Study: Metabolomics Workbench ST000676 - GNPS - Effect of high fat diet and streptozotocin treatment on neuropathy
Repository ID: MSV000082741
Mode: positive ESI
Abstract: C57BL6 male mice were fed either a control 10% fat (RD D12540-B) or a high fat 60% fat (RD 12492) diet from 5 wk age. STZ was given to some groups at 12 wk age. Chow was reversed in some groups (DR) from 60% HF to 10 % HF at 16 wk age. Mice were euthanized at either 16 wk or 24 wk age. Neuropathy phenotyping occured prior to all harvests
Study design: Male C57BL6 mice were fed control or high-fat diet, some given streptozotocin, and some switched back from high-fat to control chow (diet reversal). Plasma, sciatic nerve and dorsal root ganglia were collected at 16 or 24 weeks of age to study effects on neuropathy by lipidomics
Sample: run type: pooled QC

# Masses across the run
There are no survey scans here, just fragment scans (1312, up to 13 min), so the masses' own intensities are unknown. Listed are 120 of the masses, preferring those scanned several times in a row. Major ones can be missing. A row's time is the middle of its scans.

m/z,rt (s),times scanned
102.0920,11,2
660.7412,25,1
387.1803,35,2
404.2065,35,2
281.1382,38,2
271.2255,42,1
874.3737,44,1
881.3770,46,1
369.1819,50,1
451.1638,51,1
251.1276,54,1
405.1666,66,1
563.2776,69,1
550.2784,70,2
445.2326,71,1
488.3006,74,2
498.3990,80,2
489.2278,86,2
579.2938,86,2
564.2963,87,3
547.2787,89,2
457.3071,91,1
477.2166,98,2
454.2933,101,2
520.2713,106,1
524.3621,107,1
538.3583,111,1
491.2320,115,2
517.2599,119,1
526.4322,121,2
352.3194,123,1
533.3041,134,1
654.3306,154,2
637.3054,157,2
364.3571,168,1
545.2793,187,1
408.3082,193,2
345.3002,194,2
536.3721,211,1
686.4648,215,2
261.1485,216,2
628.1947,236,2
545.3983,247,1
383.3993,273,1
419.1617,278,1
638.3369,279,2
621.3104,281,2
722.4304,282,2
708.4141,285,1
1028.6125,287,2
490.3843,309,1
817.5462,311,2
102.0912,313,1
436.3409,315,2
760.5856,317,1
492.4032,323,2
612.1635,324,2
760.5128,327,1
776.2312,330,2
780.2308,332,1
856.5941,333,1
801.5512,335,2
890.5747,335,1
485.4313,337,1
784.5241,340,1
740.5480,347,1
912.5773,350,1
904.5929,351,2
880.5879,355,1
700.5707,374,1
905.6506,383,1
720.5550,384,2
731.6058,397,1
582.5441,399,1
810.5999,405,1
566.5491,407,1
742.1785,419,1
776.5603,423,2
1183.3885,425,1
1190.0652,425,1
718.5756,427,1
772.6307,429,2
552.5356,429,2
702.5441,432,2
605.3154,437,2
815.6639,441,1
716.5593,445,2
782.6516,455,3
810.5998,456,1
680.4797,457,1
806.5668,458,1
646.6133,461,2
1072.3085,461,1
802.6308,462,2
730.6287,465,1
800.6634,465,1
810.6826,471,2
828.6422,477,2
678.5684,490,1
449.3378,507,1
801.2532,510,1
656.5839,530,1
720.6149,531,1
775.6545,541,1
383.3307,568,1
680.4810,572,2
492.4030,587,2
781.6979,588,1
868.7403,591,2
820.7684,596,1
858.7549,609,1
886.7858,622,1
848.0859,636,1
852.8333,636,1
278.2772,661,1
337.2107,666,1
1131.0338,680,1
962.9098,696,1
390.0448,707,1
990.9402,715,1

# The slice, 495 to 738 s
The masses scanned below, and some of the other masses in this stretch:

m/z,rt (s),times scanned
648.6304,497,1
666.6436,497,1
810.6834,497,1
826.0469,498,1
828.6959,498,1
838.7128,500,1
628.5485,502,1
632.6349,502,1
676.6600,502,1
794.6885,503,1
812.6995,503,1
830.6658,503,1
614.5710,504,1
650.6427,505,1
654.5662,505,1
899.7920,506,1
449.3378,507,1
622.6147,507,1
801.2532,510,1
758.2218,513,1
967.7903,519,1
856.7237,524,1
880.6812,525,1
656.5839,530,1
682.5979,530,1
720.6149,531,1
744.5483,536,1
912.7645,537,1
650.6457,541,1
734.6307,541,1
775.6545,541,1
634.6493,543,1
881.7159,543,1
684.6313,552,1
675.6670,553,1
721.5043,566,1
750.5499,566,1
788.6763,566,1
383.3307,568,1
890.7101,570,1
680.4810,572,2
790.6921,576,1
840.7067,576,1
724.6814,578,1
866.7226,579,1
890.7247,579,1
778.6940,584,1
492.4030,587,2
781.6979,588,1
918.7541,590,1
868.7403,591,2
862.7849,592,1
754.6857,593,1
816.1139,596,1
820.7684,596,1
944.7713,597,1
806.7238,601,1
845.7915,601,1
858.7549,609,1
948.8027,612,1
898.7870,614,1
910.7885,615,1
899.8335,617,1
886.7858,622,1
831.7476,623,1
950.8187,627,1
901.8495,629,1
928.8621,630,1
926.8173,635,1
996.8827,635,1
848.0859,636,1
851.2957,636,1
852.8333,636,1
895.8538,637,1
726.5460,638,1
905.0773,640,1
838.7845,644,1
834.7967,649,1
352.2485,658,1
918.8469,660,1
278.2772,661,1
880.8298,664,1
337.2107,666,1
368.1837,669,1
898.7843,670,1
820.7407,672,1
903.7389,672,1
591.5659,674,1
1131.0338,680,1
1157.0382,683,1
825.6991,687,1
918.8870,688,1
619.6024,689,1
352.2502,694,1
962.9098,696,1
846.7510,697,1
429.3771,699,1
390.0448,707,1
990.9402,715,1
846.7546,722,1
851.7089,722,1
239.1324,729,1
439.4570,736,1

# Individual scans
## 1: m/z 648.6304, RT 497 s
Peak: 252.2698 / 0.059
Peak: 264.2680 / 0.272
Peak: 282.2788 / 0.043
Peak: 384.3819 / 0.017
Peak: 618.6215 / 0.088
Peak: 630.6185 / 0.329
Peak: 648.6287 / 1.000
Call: Fragments are those of a ceramide. Mass fits Cer 18:1;O2/24:1, C42H81NO3, as [M+H]+. Double-bond positions are not determined.
Annotated peaks:
- m/z 264.2680 C18H34N+
- m/z 282.2788 C18H36NO+
- m/z 384.3819 C24H50NO2+
- m/z 630.6185 C42H80NO2+ (H2O lost)
- m/z 648.6287 C42H82NO3+ (precursor)

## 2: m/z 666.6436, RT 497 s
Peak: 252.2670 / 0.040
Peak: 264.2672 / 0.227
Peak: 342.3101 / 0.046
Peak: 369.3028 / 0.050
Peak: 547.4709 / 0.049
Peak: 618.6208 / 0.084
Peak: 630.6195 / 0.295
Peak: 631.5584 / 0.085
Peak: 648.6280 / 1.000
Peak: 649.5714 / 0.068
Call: [M+H]+ of Cer 42:1;O3, C42H83NO4.
Annotated peaks:
- m/z 264.2672 C18H34N+
- m/z 618.6208 C41H80NO2+ (CH4O2 lost)
- m/z 630.6195 C42H80NO2+ (2 H2O lost)
- m/z 648.6280 C42H82NO3+ (H2O lost)

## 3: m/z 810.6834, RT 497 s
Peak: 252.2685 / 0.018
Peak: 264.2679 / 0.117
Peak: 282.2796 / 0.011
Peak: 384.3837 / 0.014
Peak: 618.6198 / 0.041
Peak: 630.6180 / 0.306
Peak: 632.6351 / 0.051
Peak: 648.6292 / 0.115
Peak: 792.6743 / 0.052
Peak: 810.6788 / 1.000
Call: hexosylceramide; HexCer 18:1;O2/24:1; C48H91NO8; [M+H]+. Double-bond positions are not determined.
Annotated peaks:
- m/z 252.2685 C17H34N+
- m/z 264.2679 C18H34N+
- m/z 384.3837 C24H50NO2+
- m/z 618.6198 C41H80NO2+
- m/z 630.6180 C42H80NO2+
- m/z 632.6351 C42H82NO2+
- m/z 648.6292 C42H82NO3+
- m/z 792.6743 C48H90NO7+ (H2O lost)
- m/z 810.6788 C48H92NO8+ (precursor)

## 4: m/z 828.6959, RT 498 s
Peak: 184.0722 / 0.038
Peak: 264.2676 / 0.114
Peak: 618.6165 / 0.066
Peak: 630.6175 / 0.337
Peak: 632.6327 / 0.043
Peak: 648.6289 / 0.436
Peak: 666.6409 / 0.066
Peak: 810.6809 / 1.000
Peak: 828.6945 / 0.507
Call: The ion is C48H94NO9+.
Annotated peaks:
- m/z 264.2676 C18H34N+
- m/z 618.6165 C41H80NO2+
- m/z 630.6175 C42H80NO2+
- m/z 632.6327 C42H82NO2+
- m/z 648.6289 C42H82NO3+
- m/z 666.6409 C42H84NO4+
- m/z 810.6809 C48H92NO8+ (H2O lost)
- m/z 828.6945 C48H94NO9+ (precursor)

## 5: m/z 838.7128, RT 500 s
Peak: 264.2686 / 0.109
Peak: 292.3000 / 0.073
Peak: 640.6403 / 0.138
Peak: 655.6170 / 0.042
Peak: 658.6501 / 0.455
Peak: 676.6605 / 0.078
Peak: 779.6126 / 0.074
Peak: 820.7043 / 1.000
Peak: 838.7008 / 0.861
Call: C50H96NO8+; most likely C50H95NO8 as [M+H]+. No structure assigned. Likely class: Sphingolipids.
Annotated peaks:
- m/z 264.2686 C18H34N+
- m/z 292.3000 C20H38N+
- m/z 640.6403 C44H82NO+
- m/z 658.6501 C44H84NO2+
- m/z 676.6605 C44H86NO3+
- m/z 820.7043 C50H94NO7+ (H2O lost)

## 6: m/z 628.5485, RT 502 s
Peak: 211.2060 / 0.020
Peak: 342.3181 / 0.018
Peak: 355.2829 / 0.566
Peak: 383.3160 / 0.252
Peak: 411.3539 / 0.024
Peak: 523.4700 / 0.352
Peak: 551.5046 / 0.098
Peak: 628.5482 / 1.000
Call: Lipid: TG 34:0 (C37H70O6, [M+NH4]+). Sum composition; the individual chains are not resolved.
Annotated peaks:
- m/z 355.2829 C21H39O4+
- m/z 383.3160 C23H43O4+
- m/z 523.4700 C33H63O4+
- m/z 551.5046 C35H67O4+ (C2H7NO2 lost)
- m/z 628.5482 C37H74NO6+ (precursor)

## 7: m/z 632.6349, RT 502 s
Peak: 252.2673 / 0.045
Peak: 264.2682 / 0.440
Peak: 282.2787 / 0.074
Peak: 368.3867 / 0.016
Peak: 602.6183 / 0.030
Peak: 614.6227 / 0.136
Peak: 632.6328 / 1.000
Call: The ion is C42H82NO2+. Likely class: Sphingolipids.
Annotated peaks:
- m/z 252.2673 C17H34N+
- m/z 264.2682 C18H34N+
- m/z 282.2787 C18H36NO+
- m/z 614.6227 C42H80NO+ (H2O lost)
- m/z 632.6328 C42H82NO2+ (precursor)

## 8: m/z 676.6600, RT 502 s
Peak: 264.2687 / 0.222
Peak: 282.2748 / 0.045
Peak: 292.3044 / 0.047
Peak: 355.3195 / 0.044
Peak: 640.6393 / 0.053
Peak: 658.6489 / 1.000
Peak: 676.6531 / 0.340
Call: The ion is C44H86NO3+. Likely class: Sphingolipids.
Annotated peaks:
- m/z 264.2687 C18H34N+
- m/z 355.3195 C22H43O3+
- m/z 640.6393 C44H82NO+ (2 H2O lost)
- m/z 658.6489 C44H84NO2+ (H2O lost)
- m/z 676.6531 C44H86NO3+ (precursor)

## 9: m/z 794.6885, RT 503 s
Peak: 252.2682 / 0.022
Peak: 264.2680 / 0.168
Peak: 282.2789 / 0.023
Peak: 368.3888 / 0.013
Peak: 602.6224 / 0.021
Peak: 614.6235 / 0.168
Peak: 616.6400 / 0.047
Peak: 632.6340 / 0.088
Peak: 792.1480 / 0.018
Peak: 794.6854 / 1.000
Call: C48H92NO7+; most likely C48H93NO8 as [M+H-H2O]+. No structure assigned. Likely class: Sphingolipids.
Annotated peaks:
- m/z 252.2682 C17H34N+
- m/z 264.2680 C18H34N+
- m/z 282.2789 C18H36NO+
- m/z 368.3888 C24H50NO+
- m/z 602.6224 C41H80NO+
- m/z 614.6235 C42H80NO+
- m/z 616.6400 C42H82NO+
- m/z 632.6340 C42H82NO2+
- m/z 794.6854 C48H92NO7+ (precursor)

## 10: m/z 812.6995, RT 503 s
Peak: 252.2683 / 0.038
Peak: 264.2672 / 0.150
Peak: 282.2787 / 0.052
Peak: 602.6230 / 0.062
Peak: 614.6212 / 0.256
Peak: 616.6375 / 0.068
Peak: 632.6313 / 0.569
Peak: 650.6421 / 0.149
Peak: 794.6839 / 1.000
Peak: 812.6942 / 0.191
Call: Appears at about the same time as scan 9, and together they fit one molecule, C48H93NO8, as [M+H-H2O]+ there and [M+H]+ here. The ion is then C48H94NO8+.
Annotated peaks:
- m/z 264.2672 C18H34N+
- m/z 282.2787 C18H36NO+
- m/z 602.6230 C41H80NO+
- m/z 614.6212 C42H80NO+
- m/z 616.6375 C42H82NO+
- m/z 632.6313 C42H82NO2+
- m/z 650.6421 C42H84NO3+
- m/z 794.6839 C48H92NO7+ (H2O lost)
- m/z 812.6942 C48H94NO8+ (precursor)

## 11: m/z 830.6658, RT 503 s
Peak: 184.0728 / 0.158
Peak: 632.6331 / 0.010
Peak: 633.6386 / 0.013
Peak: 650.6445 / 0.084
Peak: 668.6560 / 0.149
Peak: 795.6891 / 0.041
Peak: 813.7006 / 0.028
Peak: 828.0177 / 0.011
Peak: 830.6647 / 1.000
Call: Level 3: PC 39:1 | C47H92NO8P | [M+H]+.
Annotated peaks:
- m/z 184.0728 C5H15NO4P+
- m/z 632.6331 C42H82NO2+
- m/z 650.6445 C42H84NO3+
- m/z 668.6560 C42H86NO4+
- m/z 830.6647 C47H93NO8P+ (precursor)

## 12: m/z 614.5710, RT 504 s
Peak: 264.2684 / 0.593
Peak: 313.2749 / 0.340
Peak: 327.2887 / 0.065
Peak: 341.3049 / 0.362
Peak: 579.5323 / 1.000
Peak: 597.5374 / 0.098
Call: The ion is C37H76NO5+. Likely class: Glycerolipids.
Annotated peaks:
- m/z 264.2684 C18H34N+
- m/z 313.2749 C19H37O3+
- m/z 327.2887 C20H39O3+
- m/z 341.3049 C21H41O3+
- m/z 579.5323 C37H71O4+ (H2O + NH3 lost)

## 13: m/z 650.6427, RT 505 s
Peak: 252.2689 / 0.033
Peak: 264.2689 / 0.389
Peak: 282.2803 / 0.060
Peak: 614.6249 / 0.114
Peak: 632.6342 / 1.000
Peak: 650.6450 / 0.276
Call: Cer 18:1;O2/24:0, C42H83NO3, [M+H]+; ceramide by its class-specific fragments.
Annotated peaks:
- m/z 264.2689 C18H34N+
- m/z 282.2803 C18H36NO+
- m/z 614.6249 C42H80NO+ (2 H2O lost)
- m/z 632.6342 C42H82NO2+ (H2O lost)
- m/z 650.6450 C42H84NO3+ (precursor)

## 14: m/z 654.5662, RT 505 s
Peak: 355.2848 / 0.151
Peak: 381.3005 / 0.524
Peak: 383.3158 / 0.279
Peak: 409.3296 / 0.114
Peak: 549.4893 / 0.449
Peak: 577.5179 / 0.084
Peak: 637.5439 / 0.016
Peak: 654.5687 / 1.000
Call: The ion is C39H76NO6+. Likely class: Glycerolipids.
Annotated peaks:
- m/z 355.2848 C21H39O4+
- m/z 381.3005 C23H41O4+
- m/z 383.3158 C23H43O4+
- m/z 409.3296 C25H45O4+
- m/z 577.5179 C37H69O4+ (C2H7NO2 lost)
- m/z 654.5687 C39H76NO6+ (precursor)

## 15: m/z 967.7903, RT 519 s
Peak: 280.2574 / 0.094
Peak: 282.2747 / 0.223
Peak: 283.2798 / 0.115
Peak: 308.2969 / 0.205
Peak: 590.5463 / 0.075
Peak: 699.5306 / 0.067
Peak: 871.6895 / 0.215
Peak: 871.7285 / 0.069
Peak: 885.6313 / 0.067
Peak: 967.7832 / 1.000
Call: Ion formula probably C57H109NO8P+. The selected precursor is its M+1 isotope peak.

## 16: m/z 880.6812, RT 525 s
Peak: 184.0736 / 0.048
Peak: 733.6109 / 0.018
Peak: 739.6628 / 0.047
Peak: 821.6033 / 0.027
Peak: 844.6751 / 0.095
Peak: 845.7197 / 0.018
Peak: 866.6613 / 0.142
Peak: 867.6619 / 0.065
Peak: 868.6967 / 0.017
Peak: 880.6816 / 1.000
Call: Precursor loses C3H9N to 821.6033, C2H8NO4P to 739.6628. No confident formula. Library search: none.

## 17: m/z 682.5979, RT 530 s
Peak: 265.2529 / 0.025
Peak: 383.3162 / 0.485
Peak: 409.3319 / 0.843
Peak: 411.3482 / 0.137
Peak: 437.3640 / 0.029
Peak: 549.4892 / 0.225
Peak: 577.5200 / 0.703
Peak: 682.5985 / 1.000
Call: The ion is C41H80NO6+. Likely class: Glycerolipids.
Annotated peaks:
- m/z 383.3162 C23H43O4+
- m/z 409.3319 C25H45O4+
- m/z 411.3482 C25H47O4+
- m/z 577.5200 C37H69O4+
- m/z 682.5985 C41H80NO6+ (precursor)

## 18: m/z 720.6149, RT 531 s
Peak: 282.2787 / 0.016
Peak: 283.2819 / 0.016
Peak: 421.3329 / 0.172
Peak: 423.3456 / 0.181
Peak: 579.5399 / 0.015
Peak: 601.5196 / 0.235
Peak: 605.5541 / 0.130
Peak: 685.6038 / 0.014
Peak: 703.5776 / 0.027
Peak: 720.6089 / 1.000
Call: The ion is C44H82NO6+.
Annotated peaks:
- m/z 282.2787 C18H36NO+
- m/z 421.3329 C26H45O4+
- m/z 423.3456 C26H47O4+
- m/z 601.5196 C39H69O4+
- m/z 605.5541 C42H71NO+•
- m/z 720.6089 C44H82NO6+ (precursor)

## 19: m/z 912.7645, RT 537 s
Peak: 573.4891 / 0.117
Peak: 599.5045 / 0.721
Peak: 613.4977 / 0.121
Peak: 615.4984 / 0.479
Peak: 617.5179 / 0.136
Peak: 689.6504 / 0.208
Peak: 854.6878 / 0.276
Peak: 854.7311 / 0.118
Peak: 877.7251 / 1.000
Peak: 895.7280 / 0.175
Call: The ion is C57H102NO7+.
Annotated peaks:
- m/z 573.4891 C37H65O4+
- m/z 599.5045 C39H67O4+
- m/z 615.4984 C39H67O5+
- m/z 854.6878 C53H92NO7+ (C4H10 lost)
- m/z 854.7311 C55H98O6+•
- m/z 877.7251 C57H97O6+ (H2O + NH3 lost)

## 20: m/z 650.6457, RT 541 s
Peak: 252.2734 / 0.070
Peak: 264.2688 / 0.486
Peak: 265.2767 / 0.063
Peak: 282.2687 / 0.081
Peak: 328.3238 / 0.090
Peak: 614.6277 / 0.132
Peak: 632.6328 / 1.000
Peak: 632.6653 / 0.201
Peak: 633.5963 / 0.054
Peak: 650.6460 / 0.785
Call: C42H84NO3+; most likely C42H83NO3 as [M+H]+. No structure assigned.
Annotated peaks:
- m/z 264.2688 C18H34N+
- m/z 632.6328 C42H82NO2+ (H2O lost)
- m/z 650.6460 C42H84NO3+ (precursor)

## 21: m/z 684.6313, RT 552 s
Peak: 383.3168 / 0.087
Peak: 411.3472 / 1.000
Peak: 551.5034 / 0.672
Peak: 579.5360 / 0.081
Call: Candidate ion formulas, none certain: C45H82NO3+, score 0.54. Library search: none.

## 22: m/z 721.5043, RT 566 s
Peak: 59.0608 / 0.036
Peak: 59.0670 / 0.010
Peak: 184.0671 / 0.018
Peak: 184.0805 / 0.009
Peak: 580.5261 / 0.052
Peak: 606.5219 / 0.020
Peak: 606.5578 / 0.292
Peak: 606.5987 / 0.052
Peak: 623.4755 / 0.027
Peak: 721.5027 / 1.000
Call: Ion formula probably C44H70N2O4P+. Another ion of the same compound would help confirm this.

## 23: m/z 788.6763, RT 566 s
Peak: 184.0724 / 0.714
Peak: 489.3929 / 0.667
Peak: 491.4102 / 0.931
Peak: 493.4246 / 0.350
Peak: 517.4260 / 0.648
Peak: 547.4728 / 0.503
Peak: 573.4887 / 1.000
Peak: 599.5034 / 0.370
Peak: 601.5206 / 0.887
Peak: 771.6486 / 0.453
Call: Precursor ion composition C49H90NO6+; no structure assigned.
Annotated peaks:
- m/z 489.3929 C31H53O4+
- m/z 491.4102 C31H55O4+
- m/z 493.4246 C31H57O4+
- m/z 517.4260 C33H57O4+
- m/z 547.4728 C35H63O4+
- m/z 573.4887 C37H65O4+
- m/z 599.5034 C39H67O4+
- m/z 601.5206 C39H69O4+
- m/z 771.6486 C49H87O6+ (NH3 lost)

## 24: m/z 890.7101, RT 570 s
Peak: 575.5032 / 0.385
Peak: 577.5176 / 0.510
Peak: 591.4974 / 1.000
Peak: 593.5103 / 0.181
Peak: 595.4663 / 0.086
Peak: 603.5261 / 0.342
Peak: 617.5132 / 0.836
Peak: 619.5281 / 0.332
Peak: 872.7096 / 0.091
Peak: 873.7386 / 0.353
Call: Ion formula probably C57H94NO6+.

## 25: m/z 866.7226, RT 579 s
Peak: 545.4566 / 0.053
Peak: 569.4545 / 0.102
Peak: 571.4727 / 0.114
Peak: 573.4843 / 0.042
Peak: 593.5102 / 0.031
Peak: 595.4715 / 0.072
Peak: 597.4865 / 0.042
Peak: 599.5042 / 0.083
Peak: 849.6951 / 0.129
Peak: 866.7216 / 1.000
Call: The ion is C55H96NO6+. Likely class: Glycerolipids.
Annotated peaks:
- m/z 545.4566 C35H61O4+
- m/z 569.4545 C37H61O4+
- m/z 571.4727 C37H63O4+
- m/z 573.4843 C37H65O4+
- m/z 593.5102 C37H69O5+
- m/z 595.4715 C39H63O4+
- m/z 597.4865 C39H65O4+
- m/z 599.5042 C39H67O4+
- m/z 849.6951 C55H93O6+ (NH3 lost)
- m/z 866.7216 C55H96NO6+ (precursor)

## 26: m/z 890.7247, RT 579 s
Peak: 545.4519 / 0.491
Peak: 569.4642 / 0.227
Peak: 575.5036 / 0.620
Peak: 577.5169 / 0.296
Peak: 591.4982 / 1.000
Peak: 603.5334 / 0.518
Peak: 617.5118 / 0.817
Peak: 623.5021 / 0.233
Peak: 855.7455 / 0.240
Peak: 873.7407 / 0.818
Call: The ion is C57H96NO6+. Likely class: Glycerolipids.
Annotated peaks:
- m/z 575.5036 C37H67O4+
- m/z 577.5169 C37H69O4+
- m/z 591.4982 C37H67O5+
- m/z 603.5334 C39H71O4+
- m/z 617.5118 C39H69O5+
- m/z 623.5021 C41H67O4+

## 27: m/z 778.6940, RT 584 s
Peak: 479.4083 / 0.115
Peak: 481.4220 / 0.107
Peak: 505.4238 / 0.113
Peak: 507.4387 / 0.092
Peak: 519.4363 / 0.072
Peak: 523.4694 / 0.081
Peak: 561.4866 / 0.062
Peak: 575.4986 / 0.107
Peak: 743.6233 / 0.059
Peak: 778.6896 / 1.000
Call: The ion is C48H92NO6+. Likely class: Glycerolipids.
Annotated peaks:
- m/z 479.4083 C30H55O4+
- m/z 481.4220 C30H57O4+
- m/z 505.4238 C32H57O4+
- m/z 507.4387 C32H59O4+
- m/z 523.4694 C33H63O4+
- m/z 561.4866 C36H65O4+
- m/z 778.6896 C48H92NO6+ (precursor)

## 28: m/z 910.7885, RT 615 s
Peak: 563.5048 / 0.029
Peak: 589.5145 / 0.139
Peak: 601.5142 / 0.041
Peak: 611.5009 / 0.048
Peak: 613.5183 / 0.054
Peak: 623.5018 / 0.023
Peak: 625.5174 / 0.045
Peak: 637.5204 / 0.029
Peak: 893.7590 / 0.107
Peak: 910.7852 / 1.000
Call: The ion is C58H104NO6+. Likely class: Glycerolipids.
Annotated peaks:
- m/z 589.5145 C38H69O4+
- m/z 611.5009 C40H67O4+
- m/z 613.5183 C40H69O4+
- m/z 623.5018 C41H67O4+
- m/z 625.5174 C41H69O4+
- m/z 637.5204 C42H69O4+
- m/z 893.7590 C58H101O6+ (NH3 lost)
- m/z 910.7852 C58H104NO6+ (precursor)

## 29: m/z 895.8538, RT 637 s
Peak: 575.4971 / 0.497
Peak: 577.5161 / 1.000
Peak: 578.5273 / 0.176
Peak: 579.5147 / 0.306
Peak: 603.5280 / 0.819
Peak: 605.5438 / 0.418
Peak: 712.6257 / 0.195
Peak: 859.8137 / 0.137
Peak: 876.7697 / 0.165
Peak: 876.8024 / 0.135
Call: Ion formula probably C56H112NO6+. The selected precursor is its M+1 isotope peak.

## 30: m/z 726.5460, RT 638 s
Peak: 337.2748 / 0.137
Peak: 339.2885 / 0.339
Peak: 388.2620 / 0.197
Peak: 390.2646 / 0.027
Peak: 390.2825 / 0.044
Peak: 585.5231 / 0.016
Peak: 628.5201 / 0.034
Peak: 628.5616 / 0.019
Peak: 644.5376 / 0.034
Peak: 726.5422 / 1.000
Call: The ion is C41H77NO7P+.
Annotated peaks:
- m/z 337.2748 C21H37O3+
- m/z 339.2885 C21H39O3+
- m/z 585.5231 C39H69O3+
- m/z 644.5376 C37H75NO5P+ (C4H2O2 lost)
- m/z 726.5422 C41H77NO7P+ (precursor)

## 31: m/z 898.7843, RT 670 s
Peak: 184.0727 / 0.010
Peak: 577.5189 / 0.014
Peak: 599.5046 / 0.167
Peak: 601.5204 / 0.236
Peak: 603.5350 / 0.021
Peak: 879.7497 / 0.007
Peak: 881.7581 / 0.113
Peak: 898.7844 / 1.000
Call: [M+NH4]+ of TG 54:5, C57H100O6 (rule-based lipid annotation). Sum composition; the individual chains are not resolved.
Annotated peaks:
- m/z 577.5189 C37H69O4+
- m/z 599.5046 C39H67O4+
- m/z 601.5204 C39H69O4+
- m/z 603.5350 C39H71O4+
- m/z 881.7581 C57H101O6+ (NH3 lost)
- m/z 898.7844 C57H104NO6+ (precursor)

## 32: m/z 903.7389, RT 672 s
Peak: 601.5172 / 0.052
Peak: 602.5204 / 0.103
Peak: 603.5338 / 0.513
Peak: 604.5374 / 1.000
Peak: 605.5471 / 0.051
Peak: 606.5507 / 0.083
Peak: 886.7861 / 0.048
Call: Elutes with scan 31, and the two masses fit one molecule, C57H100O6, as [M+NH4]+ there and [M+Na]+ here. That would make the ion C57H100NaO6+.

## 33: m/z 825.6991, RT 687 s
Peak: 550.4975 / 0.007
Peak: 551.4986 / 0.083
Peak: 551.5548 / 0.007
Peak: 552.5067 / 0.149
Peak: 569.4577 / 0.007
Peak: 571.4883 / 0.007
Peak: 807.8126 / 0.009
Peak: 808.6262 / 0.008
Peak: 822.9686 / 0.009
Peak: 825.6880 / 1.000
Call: Ion formula probably C53H93O6+. A better scan would help confirm this.

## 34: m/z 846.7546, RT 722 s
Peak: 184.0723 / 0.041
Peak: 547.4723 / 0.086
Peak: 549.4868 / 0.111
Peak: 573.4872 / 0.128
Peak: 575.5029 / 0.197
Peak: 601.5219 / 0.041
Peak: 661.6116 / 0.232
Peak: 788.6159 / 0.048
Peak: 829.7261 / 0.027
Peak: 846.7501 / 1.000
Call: triacylglycerol; TG 50:3; C53H96O6; [M+NH4]+.
Annotated peaks:
- m/z 547.4723 C35H63O4+
- m/z 549.4868 C35H65O4+
- m/z 573.4872 C37H65O4+
- m/z 575.5029 C37H67O4+
- m/z 661.6116 C43H81O4+
- m/z 829.7261 C53H97O6+ (NH3 lost)
- m/z 846.7501 C53H100NO6+ (precursor)

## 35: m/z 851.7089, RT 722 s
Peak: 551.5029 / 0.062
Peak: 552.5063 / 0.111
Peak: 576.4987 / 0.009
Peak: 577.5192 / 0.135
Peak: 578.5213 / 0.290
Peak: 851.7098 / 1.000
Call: Appears at about the same time as scan 34, and together they fit one molecule, C53H96O6, as [M+NH4]+ there and [M+Na]+ here. That would make the ion C53H96NaO6+.
Annotated peaks:
- m/z 577.5192 C37H69O4+
- m/z 851.7098 C53H96NaO6+ (precursor)

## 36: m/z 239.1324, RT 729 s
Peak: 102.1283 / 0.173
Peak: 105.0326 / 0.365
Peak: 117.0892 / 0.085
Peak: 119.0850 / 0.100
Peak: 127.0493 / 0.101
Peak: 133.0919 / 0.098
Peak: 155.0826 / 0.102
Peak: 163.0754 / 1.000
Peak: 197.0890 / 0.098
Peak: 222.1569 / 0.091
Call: Low-mass fragments fit 119.0850 C9H11+. No confident formula. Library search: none.

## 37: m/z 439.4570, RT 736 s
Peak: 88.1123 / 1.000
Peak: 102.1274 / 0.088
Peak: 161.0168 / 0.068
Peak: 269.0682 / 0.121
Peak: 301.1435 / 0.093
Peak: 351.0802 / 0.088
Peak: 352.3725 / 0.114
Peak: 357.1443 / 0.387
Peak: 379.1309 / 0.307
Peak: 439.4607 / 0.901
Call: Low-mass fragments fit 102.1274 C6H16N+, 88.1123 C5H14N+. No confident formula. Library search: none.

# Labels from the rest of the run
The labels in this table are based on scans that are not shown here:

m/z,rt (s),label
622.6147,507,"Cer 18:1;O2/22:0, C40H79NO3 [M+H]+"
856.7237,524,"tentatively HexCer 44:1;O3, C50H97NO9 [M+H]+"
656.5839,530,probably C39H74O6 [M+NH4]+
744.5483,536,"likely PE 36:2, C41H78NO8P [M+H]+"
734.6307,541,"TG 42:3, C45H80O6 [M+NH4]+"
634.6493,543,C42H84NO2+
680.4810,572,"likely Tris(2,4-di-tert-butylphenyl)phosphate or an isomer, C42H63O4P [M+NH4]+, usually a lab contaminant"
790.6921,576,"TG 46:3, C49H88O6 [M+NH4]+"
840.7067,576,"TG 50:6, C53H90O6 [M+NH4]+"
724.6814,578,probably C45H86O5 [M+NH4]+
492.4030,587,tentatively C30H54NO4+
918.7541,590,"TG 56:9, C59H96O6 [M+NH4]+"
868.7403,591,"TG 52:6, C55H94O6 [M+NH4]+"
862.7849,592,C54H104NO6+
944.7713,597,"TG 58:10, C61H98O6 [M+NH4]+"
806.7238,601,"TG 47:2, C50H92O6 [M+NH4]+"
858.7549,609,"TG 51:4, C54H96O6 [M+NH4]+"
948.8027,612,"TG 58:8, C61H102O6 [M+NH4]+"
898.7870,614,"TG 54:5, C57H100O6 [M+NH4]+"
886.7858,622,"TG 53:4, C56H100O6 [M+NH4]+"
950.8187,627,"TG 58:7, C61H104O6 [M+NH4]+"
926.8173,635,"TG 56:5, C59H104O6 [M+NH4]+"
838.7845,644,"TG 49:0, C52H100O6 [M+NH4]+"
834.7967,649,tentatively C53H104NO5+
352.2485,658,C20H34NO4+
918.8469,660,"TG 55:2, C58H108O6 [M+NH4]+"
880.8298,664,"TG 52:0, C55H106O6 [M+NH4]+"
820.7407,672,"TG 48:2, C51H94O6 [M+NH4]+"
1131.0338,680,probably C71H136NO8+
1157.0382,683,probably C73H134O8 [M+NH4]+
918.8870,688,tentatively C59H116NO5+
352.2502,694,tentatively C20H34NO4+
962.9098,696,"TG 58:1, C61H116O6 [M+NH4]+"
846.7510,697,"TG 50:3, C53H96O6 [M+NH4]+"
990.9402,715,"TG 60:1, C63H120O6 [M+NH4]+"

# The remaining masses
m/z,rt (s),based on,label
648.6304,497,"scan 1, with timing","Cer 18:1;O2/24:1, C42H81NO3 [M+H]+, though it may just be [M+H-H2O]+ of the molecule that gives 666.6436 (Cer 42:1;O3)"
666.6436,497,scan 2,"Cer 42:1;O3, C42H83NO4 [M+H]+"
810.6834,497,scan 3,"HexCer 18:1;O2/24:1, C48H91NO8 [M+H]+"
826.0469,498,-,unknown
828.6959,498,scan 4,C48H94NO9+
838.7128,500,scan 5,probably C50H95NO8 [M+H]+
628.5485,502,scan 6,"TG 34:0, C37H70O6 [M+NH4]+"
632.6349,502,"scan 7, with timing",probably [M+H-H2O]+ of the molecule that gives 650.6427 (Cer 18:1;O2/24:0)
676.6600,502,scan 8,C44H86NO3+
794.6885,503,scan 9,probably C48H93NO8 [M+H-H2O]+
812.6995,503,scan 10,C48H94NO8+
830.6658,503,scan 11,"PC 39:1, C47H92NO8P [M+H]+"
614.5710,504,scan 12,C37H76NO5+
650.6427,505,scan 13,"Cer 18:1;O2/24:0, C42H83NO3 [M+H]+"
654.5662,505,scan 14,C39H76NO6+
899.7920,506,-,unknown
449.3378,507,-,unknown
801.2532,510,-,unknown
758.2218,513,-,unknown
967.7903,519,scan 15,perhaps an isotope peak of C57H109NO8P+
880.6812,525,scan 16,unknown
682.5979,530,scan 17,C41H80NO6+
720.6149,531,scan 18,C44H82NO6+
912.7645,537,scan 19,C57H102NO7+
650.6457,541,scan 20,probably C42H83NO3 [M+H]+
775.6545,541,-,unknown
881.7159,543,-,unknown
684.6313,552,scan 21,unknown
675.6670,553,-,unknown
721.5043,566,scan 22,tentatively C44H70N2O4P+
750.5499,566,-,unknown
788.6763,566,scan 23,C49H90NO6+
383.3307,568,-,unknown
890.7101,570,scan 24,perhaps an isotope peak of C57H94NO6+
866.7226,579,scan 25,C55H96NO6+
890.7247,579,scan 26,C57H96NO6+
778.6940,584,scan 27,C48H92NO6+
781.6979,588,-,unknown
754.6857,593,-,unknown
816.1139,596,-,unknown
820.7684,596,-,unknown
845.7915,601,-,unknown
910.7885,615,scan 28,C58H104NO6+
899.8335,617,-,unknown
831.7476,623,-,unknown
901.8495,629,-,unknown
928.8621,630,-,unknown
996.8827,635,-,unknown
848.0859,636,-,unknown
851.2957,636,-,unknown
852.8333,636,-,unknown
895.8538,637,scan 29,perhaps an isotope peak of C56H112NO6+
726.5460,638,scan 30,C41H77NO7P+
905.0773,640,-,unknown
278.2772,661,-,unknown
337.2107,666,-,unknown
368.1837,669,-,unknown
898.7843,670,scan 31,"TG 54:5, C57H100O6 [M+NH4]+"
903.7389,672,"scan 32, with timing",probably [M+Na]+ of the molecule that gives 898.7843 (TG 54:5)
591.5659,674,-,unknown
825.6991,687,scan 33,tentatively C53H93O6+
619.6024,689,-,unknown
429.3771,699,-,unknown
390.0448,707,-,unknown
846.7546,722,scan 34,"TG 50:3, C53H96O6 [M+NH4]+"
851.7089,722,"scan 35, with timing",probably [M+Na]+ of the molecule that gives 846.7546 (TG 50:3)
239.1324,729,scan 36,unknown
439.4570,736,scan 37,unknown

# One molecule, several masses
- At 505 s, 2 masses probably come from one molecule, Cer 18:1;O2/24:0 (C42H83NO3): 650.6427 [M+H]+ and 632.6349 [M+H-H2O]+.
- At 670 s, 2 masses probably come from one molecule, TG 54:5 (C57H100O6): 898.7843 [M+NH4]+ and 903.7389 [M+Na]+.
- At 722 s, 2 masses probably come from one molecule, TG 50:3 (C53H96O6): 846.7546 [M+NH4]+ and 851.7089 [M+Na]+.